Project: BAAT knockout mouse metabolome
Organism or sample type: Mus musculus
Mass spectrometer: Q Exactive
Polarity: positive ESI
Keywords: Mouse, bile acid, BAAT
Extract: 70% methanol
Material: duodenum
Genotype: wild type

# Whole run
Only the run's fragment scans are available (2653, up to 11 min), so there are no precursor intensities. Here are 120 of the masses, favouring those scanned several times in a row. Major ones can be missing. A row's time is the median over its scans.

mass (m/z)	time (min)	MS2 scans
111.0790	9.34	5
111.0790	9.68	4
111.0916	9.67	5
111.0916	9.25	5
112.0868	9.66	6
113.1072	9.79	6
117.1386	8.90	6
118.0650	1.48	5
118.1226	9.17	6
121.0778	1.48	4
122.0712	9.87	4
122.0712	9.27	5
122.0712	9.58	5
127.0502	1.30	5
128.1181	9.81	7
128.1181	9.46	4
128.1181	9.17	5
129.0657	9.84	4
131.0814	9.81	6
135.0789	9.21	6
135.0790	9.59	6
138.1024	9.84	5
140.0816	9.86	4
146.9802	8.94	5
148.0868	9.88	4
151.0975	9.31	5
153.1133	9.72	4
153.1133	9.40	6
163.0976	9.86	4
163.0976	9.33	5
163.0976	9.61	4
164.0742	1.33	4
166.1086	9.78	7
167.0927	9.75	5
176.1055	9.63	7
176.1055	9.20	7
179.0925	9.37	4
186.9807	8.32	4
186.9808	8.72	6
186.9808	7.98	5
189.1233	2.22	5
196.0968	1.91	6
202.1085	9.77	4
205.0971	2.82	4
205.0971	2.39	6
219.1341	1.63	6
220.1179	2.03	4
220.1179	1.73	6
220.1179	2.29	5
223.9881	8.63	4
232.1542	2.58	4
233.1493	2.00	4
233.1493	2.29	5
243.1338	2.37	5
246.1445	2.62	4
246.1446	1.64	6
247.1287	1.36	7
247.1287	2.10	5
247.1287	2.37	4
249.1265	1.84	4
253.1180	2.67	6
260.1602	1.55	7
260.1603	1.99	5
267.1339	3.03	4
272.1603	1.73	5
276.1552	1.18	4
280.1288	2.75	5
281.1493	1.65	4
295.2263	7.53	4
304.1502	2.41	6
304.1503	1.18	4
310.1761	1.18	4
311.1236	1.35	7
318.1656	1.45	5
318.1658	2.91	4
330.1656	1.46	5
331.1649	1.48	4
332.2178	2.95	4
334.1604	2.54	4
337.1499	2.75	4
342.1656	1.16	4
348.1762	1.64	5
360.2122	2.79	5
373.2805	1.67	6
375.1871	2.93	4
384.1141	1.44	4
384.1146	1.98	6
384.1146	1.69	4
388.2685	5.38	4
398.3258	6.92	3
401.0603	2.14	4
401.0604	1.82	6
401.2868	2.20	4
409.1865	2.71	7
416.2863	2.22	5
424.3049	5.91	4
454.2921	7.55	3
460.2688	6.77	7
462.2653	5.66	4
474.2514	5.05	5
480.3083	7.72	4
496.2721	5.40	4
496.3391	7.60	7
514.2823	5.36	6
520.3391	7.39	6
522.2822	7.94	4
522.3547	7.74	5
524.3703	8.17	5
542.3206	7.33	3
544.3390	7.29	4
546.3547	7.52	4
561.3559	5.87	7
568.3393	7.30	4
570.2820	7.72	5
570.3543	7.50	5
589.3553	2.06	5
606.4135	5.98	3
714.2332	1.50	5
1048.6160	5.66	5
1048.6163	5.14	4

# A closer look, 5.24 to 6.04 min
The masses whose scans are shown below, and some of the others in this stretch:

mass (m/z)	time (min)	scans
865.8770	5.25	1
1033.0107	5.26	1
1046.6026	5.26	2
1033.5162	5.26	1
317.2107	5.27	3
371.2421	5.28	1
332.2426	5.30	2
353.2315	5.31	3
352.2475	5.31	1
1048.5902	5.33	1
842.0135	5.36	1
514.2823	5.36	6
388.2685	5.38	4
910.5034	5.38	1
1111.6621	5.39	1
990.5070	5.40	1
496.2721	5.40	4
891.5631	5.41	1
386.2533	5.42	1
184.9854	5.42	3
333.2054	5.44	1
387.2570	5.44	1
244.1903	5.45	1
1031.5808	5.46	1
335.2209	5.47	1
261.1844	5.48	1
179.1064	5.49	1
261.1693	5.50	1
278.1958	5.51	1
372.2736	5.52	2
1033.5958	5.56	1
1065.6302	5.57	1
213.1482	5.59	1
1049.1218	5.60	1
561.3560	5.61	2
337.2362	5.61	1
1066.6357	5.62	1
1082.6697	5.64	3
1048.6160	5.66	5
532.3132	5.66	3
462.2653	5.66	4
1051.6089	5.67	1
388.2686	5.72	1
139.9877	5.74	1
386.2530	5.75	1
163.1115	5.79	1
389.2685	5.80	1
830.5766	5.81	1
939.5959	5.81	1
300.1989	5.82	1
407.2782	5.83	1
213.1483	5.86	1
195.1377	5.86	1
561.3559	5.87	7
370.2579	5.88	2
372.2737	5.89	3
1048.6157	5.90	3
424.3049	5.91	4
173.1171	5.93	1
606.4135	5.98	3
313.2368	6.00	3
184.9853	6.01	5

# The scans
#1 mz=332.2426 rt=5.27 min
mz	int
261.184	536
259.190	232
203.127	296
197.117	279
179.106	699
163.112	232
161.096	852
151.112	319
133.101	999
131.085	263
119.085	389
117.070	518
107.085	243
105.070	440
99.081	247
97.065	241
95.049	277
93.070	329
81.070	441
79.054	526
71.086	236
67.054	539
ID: C17H34NO5+; most likely C17H30O5 as [M+NH4]+. No structure assigned.
Peak assignments: 67.054 C5H7+; 71.086 C5H11+; 79.054 C6H7+; 81.070 C6H9+; 93.070 C7H9+; 95.049 C6H7O+; 97.065 C6H9O+; 99.081 C6H11O+; 105.070 C8H9+; 107.085 C8H11+; 117.070 C9H9+; 119.085 C9H11+; 131.085 C10H11+; 133.101 C10H13+; 151.112 C10H15O+; 161.096 C11H13O+; 163.112 C11H15O+; 179.106 C11H15O2+; 203.127 C10H19O4+ loss of C7H15NO; 259.190 C14H27O4+ loss of C3H7NO; 261.184 C17H25O2+

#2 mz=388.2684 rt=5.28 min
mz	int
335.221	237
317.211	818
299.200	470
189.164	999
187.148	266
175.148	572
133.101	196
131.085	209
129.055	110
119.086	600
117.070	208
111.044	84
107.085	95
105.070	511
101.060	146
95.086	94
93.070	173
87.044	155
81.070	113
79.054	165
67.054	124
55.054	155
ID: [M+NH4]+ of C20H34O6; probably 6-keto-PGF1a, CCCCCC(O)C=CC1C(O)CC(O)C1CC(=O)CCCCC(=O)O or a near isomer. Likely class: Fatty Acyls.
Chance of each structure for C20H34O6 [M+NH4]+: 6-keto-PGF1a, CCCCCC(O)C=CC1C(O)CC(O)C1CC(=O)CCCCC(=O)O: 0.50; CCCCCC(O)C=CC1C(O)CC2OC(C(O)CCCC(=O)O)CC21: 0.10; CCCCCC(O)C=CC1C(O)CC(O)C1CC1OC1CCCC(=O)O: 0.07; CCCCCC=CCC(O)C=CC1OC(C(O)CCCC(=O)O)CC1O: 0.04; other: 0.29
Peak assignments: 55.054 C4H7+; 67.054 C5H7+; 79.054 C6H7+; 81.070 C6H9+; 87.044 C4H7O2+; 93.070 C7H9+; 95.086 C7H11+; 101.060 C5H9O2+; 105.070 C8H9+; 107.085 C8H11+; 111.044 C6H7O2+; 117.070 C9H9+; 119.086 C9H11+; 129.055 C6H9O3+; 131.085 C10H11+; 133.101 C10H13+; 175.148 C13H19+; 187.148 C14H19+; 189.164 C14H21+; 299.200 C20H27O2+; 317.211 C20H29O3+; 335.221 C20H31O4+ loss of 2 H2O + NH3

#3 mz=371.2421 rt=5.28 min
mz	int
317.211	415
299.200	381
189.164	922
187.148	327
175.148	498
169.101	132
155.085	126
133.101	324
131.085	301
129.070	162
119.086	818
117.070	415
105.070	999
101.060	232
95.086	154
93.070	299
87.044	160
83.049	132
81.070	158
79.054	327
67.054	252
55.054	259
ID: Best ion formula, uncertain: C20H35O6+. Another ion of the same compound would help confirm this.
Peak assignments: 55.054 C4H7+; 67.054 C5H7+; 79.054 C6H7+; 81.070 C6H9+; 83.049 C5H7O+; 87.044 C4H7O2+; 93.070 C7H9+; 95.086 C7H11+; 101.060 C5H9O2+; 105.070 C8H9+; 117.070 C9H9+; 119.086 C9H11+; 129.070 C10H9+; 131.085 C10H11+; 133.101 C10H13+; 155.085 C12H11+; 169.101 C13H13+; 175.148 C13H19+ loss of C7H16O6; 187.148 C14H19+; 189.164 C14H21+ loss of C6H14O6; 299.200 C20H27O2+; 317.211 C20H29O3+ loss of 3 H2O

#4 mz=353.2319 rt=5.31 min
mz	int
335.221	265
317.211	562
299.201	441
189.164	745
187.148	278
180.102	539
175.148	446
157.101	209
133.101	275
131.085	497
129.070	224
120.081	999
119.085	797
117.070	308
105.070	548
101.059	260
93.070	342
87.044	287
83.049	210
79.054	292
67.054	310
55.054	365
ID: Losses from the precursor: H2O to 335.221, 2 H2O to 317.211, 3 H2O to 299.201. Low-mass fragments fit 133.101 C10H13+, 131.085 C10H11+, 129.070 C10H9+, 120.081 C8H10N+, 119.085 C9H11+, 117.070 C9H9+, 105.070 C8H9+, 101.059 C5H9O2+, 93.070 C7H9+, 87.044 C4H7O2+, 83.049 C5H7O+, 79.054 C6H7+, 67.054 C5H7+, 55.054 C4H7+. Commonly read as 120.081 (phenylalanine immonium), though other structures fit.

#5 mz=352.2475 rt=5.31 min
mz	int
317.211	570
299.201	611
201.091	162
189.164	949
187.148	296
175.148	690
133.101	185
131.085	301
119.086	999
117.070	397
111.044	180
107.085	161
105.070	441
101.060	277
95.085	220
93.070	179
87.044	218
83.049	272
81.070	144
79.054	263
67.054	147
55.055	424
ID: C20H34NO4+; most likely C20H30O4 as [M+NH4]+. No structure assigned.
Peak assignments: 55.055 C4H7+; 67.054 C5H7+; 79.054 C6H7+; 81.070 C6H9+; 83.049 C5H7O+; 87.044 C4H7O2+; 93.070 C7H9+; 95.085 C7H11+; 101.060 C5H9O2+; 105.070 C8H9+; 107.085 C8H11+; 111.044 C6H7O2+; 117.070 C9H9+; 119.086 C9H11+; 131.085 C10H11+; 133.101 C10H13+; 175.148 C13H19+ loss of C7H15NO4; 187.148 C14H19+ loss of C6H15NO4; 189.164 C14H21+ loss of C6H13NO4; 299.201 C20H27O2+ loss of 2 H2O + NH3; 317.211 C20H29O3+ loss of H2O + NH3

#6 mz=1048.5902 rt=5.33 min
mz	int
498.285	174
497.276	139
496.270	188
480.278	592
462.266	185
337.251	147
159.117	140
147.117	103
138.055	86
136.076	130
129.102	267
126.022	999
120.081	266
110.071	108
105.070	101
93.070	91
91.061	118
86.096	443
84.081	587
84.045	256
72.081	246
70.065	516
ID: Low-mass fragments fit 159.117 C12H15+, 147.117 C11H15+, 138.055 C7H8NO2+, 136.076 C8H10NO+, 129.102 C6H13N2O+, 120.081 C8H10N+, 110.071 C5H8N3+, 105.070 C8H9+, 93.070 C7H9+, 86.096 C5H12N+, 84.081 C5H10N+, 84.045 C4H6NO+, 72.081 C4H10N+, 70.065 C4H8N+. Commonly read as 120.081 (phenylalanine immonium), 86.096 (leucine or isoleucine immonium), 84.081 (lysine or pipecolate immonium), though other structures fit.

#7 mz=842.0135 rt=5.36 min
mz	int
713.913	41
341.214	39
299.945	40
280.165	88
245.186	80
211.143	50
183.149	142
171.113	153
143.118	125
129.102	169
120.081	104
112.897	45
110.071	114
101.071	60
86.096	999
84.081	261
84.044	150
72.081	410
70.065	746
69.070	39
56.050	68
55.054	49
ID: Low-mass fragments fit 171.113 C8H15N2O2+, 143.118 C7H15N2O+, 129.102 C6H13N2O+, 120.081 C8H10N+, 110.071 C5H8N3+, 101.071 C4H9N2O+, 86.096 C5H12N+, 84.081 C5H10N+, 84.044 C4H6NO+, 72.081 C4H10N+, 70.065 C4H8N+, 56.050 C3H6N+. Commonly read as 86.096 (leucine or isoleucine immonium), 84.081 (lysine or pipecolate immonium), 70.065 (proline immonium), though other structures fit.

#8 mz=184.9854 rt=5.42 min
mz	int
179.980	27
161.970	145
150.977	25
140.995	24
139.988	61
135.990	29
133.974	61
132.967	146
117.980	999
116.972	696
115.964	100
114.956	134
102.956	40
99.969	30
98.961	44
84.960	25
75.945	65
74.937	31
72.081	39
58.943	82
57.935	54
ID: Reads as inorganic or metal-containing ion.

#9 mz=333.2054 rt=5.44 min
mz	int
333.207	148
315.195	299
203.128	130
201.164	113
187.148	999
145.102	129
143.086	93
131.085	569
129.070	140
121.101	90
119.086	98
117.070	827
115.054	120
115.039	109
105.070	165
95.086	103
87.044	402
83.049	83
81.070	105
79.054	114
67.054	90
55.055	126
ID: Composition C20H29O4+; not identified further.
Peak assignments: 55.055 C4H7+; 67.054 C5H7+; 79.054 C6H7+; 81.070 C6H9+; 83.049 C5H7O+; 87.044 C4H7O2+; 95.086 C7H11+; 105.070 C8H9+; 115.039 C5H7O3+; 115.054 C9H7+; 117.070 C9H9+; 119.086 C9H11+; 121.101 C9H13+; 129.070 C10H9+; 131.085 C10H11+; 143.086 C11H11+ loss of C9H18O4; 145.102 C11H13+ loss of C9H16O4; 187.148 C14H19+ loss of C6H10O4; 201.164 C15H21+ loss of C5H8O4; 203.128 C10H19O4+ loss of C10H10; 315.195 C20H27O3+ loss of H2O; 333.207 C20H29O4+ precursor

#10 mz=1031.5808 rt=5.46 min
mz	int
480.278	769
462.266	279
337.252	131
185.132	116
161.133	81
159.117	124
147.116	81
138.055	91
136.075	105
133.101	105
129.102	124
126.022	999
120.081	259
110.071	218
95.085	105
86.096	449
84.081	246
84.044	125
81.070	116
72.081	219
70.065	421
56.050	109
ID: Low-mass fragments fit 161.133 C12H17+, 159.117 C12H15+, 147.116 C11H15+, 138.055 C7H8NO2+, 136.075 C8H10NO+, 133.101 C10H13+, 129.102 C6H13N2O+, 120.081 C8H10N+, 110.071 C5H8N3+, 95.085 C7H11+, 86.096 C5H12N+, 84.081 C5H10N+, 84.044 C4H6NO+, 81.070 C6H9+, 72.081 C4H10N+, 70.065 C4H8N+, 56.050 C3H6N+. Commonly read as 120.081 (phenylalanine immonium), 110.071 (histidine immonium), 86.096 (leucine or isoleucine immonium), though other structures fit.

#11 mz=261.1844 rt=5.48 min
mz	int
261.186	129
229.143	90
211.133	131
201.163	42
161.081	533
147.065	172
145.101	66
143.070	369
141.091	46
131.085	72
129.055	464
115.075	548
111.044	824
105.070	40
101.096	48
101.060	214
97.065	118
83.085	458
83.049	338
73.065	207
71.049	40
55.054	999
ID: C17H25O2+; most likely C17H24O2 as [M+H]+. No structure assigned.
Peak assignments: 55.054 C4H7+; 71.049 C4H7O+ loss of C13H18O; 73.065 C4H9O+ loss of C13H16O; 83.049 C5H7O+ loss of C12H18O; 83.085 C6H11+ loss of C11H14O2; 97.065 C6H9O+ loss of C11H16O; 101.060 C5H9O2+ loss of C12H16; 101.096 C6H13O+ loss of C11H12O; 111.044 C6H7O2+ loss of C11H18; 115.075 C6H11O2+ loss of C11H14; 131.085 C10H11+ loss of C7H14O2; 141.091 C8H13O2+ loss of C9H12; 145.101 C11H13+ loss of C6H12O2; 201.163 C15H21+ loss of C2H4O2; 261.186 C17H25O2+ precursor

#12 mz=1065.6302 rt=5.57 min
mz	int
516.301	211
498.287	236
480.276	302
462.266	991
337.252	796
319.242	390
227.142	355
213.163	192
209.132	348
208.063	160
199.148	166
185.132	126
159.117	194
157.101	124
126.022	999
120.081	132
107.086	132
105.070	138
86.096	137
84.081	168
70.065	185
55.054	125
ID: Low-mass fragments fit 159.117 C12H15+, 157.101 C12H13+, 120.081 C8H10N+, 107.086 C8H11+, 105.070 C8H9+, 86.096 C5H12N+, 84.081 C5H10N+, 70.065 C4H8N+, 55.054 C4H7+. Commonly read as 84.081 (lysine or pipecolate immonium), 70.065 (proline immonium), though other structures fit.

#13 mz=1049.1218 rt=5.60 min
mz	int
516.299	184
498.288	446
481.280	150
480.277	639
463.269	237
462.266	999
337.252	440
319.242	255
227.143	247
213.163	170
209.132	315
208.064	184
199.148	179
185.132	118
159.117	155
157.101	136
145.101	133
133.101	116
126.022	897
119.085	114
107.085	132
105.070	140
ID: Low-mass fragments fit 159.117 C12H15+, 157.101 C12H13+, 145.101 C11H13+, 133.101 C10H13+, 119.085 C9H11+, 107.085 C8H11+, 105.070 C8H9+.

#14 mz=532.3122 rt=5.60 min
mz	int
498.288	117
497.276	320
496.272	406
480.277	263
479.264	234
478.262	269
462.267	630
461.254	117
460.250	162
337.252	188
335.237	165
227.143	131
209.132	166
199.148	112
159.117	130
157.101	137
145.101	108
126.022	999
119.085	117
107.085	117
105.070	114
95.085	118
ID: C26H47N2O7S+; most likely C26H43NO7S as [M+NH4]+. No structure assigned. Likely class: Steroids and steroid derivatives. What was isolated is the M+1 isotope of that ion.

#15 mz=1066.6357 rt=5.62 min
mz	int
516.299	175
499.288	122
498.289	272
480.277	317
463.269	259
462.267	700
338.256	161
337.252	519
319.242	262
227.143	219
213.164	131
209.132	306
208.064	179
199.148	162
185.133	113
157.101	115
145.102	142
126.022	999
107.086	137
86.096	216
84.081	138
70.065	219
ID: Low-mass fragments fit 157.101 C12H13+, 145.102 C11H13+, 107.086 C8H11+, 86.096 C5H12N+, 84.081 C5H10N+, 70.065 C4H8N+. Commonly read as 86.096 (leucine or isoleucine immonium), 70.065 (proline immonium), though other structures fit.

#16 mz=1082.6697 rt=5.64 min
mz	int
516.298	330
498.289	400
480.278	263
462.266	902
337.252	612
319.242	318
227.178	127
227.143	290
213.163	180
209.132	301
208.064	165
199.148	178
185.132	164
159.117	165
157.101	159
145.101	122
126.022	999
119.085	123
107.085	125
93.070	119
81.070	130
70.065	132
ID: Low-mass fragments fit 159.117 C12H15+, 157.101 C12H13+, 145.101 C11H13+, 119.085 C9H11+, 107.085 C8H11+, 93.070 C7H9+, 81.070 C6H9+, 70.065 C4H8N+.

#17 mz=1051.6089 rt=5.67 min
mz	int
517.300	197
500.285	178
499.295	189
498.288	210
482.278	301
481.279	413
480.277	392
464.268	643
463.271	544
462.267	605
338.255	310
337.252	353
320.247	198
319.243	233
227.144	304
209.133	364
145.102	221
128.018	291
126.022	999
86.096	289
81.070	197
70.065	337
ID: Low-mass fragments fit 145.102 C11H13+, 86.096 C5H12N+, 81.070 C6H9+, 70.065 C4H8N+. Commonly read as 86.096 (leucine or isoleucine immonium), 70.065 (proline immonium), though other structures fit.

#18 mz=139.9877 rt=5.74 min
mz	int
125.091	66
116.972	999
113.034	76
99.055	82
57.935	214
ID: Reads as inorganic or metal-containing ion.

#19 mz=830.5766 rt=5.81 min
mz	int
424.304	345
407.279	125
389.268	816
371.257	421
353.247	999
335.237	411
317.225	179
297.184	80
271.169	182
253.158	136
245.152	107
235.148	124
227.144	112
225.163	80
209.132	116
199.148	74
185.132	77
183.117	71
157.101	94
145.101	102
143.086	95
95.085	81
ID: [2M+NH4]+ of C24H38O5; best candidate, uncertain: 3-Dehydrocholic acid, CC(CCC(=O)O)C1CCC2C3C(O)CC4CC(=O)CCC4(C)C3CC(O)C12C. Likely class: Steroids and steroid derivatives. Another ion of the same compound would help confirm this.
Peak assignments: 95.085 C7H11+; 143.086 C11H11+; 145.101 C11H13+; 157.101 C12H13+; 183.117 C14H15+; 185.132 C14H17+; 199.148 C15H19+; 209.132 C16H17+; 225.163 C17H21+; 227.144 C16H19O+; 235.148 C18H19+; 253.158 C18H21O+; 271.169 C18H23O2+; 297.184 C20H25O2+; 317.225 C24H29+; 335.237 C24H31O+; 353.247 C24H33O2+; 371.257 C24H35O3+; 389.268 C24H37O4+; 407.279 C24H39O5+; 424.304 C24H42NO5+

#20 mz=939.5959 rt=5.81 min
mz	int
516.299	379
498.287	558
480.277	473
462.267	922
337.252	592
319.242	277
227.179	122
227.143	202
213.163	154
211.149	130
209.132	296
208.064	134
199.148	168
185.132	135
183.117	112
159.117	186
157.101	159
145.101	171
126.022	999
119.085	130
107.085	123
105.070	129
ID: Low-mass fragments fit 159.117 C12H15+, 157.101 C12H13+, 145.101 C11H13+, 119.085 C9H11+, 107.085 C8H11+, 105.070 C8H9+.

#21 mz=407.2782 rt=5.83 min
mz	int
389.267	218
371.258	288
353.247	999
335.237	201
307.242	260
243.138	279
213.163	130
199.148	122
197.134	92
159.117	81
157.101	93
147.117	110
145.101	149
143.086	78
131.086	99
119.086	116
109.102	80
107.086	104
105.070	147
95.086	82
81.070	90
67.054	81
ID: Appears at about the same time as scan 19, and the two masses fit one molecule, C24H38O5, as [2M+NH4]+ there and [M+H]+ here. Without that clue: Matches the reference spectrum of 3-alpha-7-beta-12-keto. Formula C24H38O5, ion [M+H]+, structure CC(CCC(=O)O)C1CCC2C3C(O)CC4CC(O)CCC4(C)C3CC(=O)C12C. Regioisomers cannot be ruled out by MS2. (Steroids and steroid derivatives).
Peak assignments: 81.070 C6H9+; 95.086 C7H11+; 105.070 C8H9+; 107.086 C8H11+; 109.102 C8H13+; 119.086 C9H11+; 131.086 C10H11+; 143.086 C11H11+; 145.101 C11H13+; 147.117 C11H15+; 157.101 C12H13+; 159.117 C12H15+; 199.148 C15H19+; 213.163 C16H21+ loss of C8H18O5; 307.242 C23H31+; 335.237 C24H31O+; 353.247 C24H33O2+ loss of 3 H2O; 371.258 C24H35O3+ loss of 2 H2O

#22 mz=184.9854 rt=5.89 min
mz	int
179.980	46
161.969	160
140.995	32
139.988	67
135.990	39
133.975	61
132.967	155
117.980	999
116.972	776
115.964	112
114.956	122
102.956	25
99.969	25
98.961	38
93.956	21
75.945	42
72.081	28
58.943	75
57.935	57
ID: Reads as inorganic or metal-containing ion.

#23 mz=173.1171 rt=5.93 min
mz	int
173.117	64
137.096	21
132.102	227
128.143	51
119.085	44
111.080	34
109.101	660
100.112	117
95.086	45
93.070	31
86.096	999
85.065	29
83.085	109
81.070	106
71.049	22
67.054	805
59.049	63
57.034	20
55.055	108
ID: Losses from the precursor: CH2O2 + H2O to 109.101. Low-mass fragments fit 132.102 C6H14NO2+, 109.101 C8H13+, 100.112 C6H14N+, 83.085 C6H11+, 81.070 C6H9+, 67.054 C5H7+, 59.049 C3H7O+, 55.055 C4H7+.

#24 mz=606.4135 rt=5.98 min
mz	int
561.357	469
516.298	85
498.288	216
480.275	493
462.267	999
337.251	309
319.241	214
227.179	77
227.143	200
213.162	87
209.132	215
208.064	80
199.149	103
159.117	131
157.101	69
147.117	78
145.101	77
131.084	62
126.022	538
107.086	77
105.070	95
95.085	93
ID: Losses from the precursor: C2H7N to 561.357. Low-mass fragments fit 159.117 C12H15+, 157.101 C12H13+, 147.117 C11H15+, 145.101 C11H13+, 107.086 C8H11+, 105.070 C8H9+, 95.085 C7H11+.

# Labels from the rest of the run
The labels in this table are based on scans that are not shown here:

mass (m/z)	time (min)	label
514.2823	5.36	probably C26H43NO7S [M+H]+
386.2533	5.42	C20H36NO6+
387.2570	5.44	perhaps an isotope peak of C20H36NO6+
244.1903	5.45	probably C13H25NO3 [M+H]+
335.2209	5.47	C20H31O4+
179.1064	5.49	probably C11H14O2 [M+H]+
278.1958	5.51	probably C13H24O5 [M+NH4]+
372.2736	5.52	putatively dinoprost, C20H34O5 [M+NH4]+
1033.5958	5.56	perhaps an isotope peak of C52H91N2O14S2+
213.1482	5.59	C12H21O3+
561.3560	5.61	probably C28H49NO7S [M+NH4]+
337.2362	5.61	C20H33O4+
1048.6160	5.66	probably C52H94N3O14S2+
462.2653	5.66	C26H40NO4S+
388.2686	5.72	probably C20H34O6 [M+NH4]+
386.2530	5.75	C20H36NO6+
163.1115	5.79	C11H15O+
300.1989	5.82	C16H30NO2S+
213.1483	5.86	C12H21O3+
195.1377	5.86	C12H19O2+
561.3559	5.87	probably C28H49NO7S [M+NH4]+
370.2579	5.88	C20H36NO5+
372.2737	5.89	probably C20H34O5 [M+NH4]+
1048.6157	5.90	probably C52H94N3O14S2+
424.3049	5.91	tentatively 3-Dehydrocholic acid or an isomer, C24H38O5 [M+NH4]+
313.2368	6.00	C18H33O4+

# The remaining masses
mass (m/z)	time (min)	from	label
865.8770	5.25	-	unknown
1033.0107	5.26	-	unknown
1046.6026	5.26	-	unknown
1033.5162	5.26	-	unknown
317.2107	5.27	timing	probably [M+H-H2O]+ of the molecule that gives 352.2475 (C20H30O4)
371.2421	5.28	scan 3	tentatively C20H35O6+
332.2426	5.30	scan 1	probably C17H30O5 [M+NH4]+
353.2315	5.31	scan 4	unknown
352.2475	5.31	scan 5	probably C20H30O4 [M+NH4]+
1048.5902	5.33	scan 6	unknown
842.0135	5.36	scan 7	unknown
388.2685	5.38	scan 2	likely 6-keto-PGF1a or an isomer, C20H34O6 [M+NH4]+
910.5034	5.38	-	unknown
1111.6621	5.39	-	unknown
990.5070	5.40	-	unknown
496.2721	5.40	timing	probably [M+H-H2O]+ of the molecule that gives 514.2823 (C26H43NO7S)
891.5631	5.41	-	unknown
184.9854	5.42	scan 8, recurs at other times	probably an inorganic or metal-containing ion (perhaps background, or a peak's tail)
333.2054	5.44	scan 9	C20H29O4+
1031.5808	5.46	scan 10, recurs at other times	unknown (perhaps background, or a peak's tail)
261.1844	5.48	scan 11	probably C17H24O2 [M+H]+
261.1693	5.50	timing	probably [M+H]+ of the molecule that gives 278.1958 (C13H24O5)
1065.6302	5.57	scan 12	unknown
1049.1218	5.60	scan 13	unknown
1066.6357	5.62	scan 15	unknown
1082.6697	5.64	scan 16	unknown
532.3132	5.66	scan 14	perhaps an isotope peak of C26H47N2O7S+
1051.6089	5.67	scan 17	unknown
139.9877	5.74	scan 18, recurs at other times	probably an inorganic or metal-containing ion (perhaps background, or a peak's tail)
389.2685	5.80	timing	probably [M+H-H2O]+ of the molecule that gives 407.2782 (putatively 3-alpha-7-beta-12-keto)
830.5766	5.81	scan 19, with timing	tentatively 3-Dehydrocholic acid, C24H38O5 [2M+NH4]+, though it may just be [2M+NH4]+ of the molecule that gives 407.2782 (putatively 3-alpha-7-beta-12-keto)
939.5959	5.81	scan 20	unknown
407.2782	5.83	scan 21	putatively 3-alpha-7-beta-12-keto, C24H38O5 [M+H]+
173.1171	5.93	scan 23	unknown
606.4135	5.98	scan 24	unknown
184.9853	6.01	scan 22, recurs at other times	probably an inorganic or metal-containing ion (perhaps background, or a peak's tail)

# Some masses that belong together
- At 5.31 min, 2 masses probably come from one molecule, C20H30O4: 352.2475 [M+NH4]+ and 317.2107 [M+H-H2O]+.
- At 5.36 min, 2 masses probably come from one molecule, C26H43NO7S: 514.2823 [M+H]+ and 496.2721 [M+H-H2O]+.
- At 5.51 min, 2 masses probably come from one molecule, C13H24O5: 278.1958 [M+NH4]+ and 261.1693 [M+H]+.
- At 5.83 min, 2 masses probably come from one molecule, putatively 3-alpha-7-beta-12-keto (C24H38O5): 407.2782 [M+H]+ and 389.2685 [M+H-H2O]+.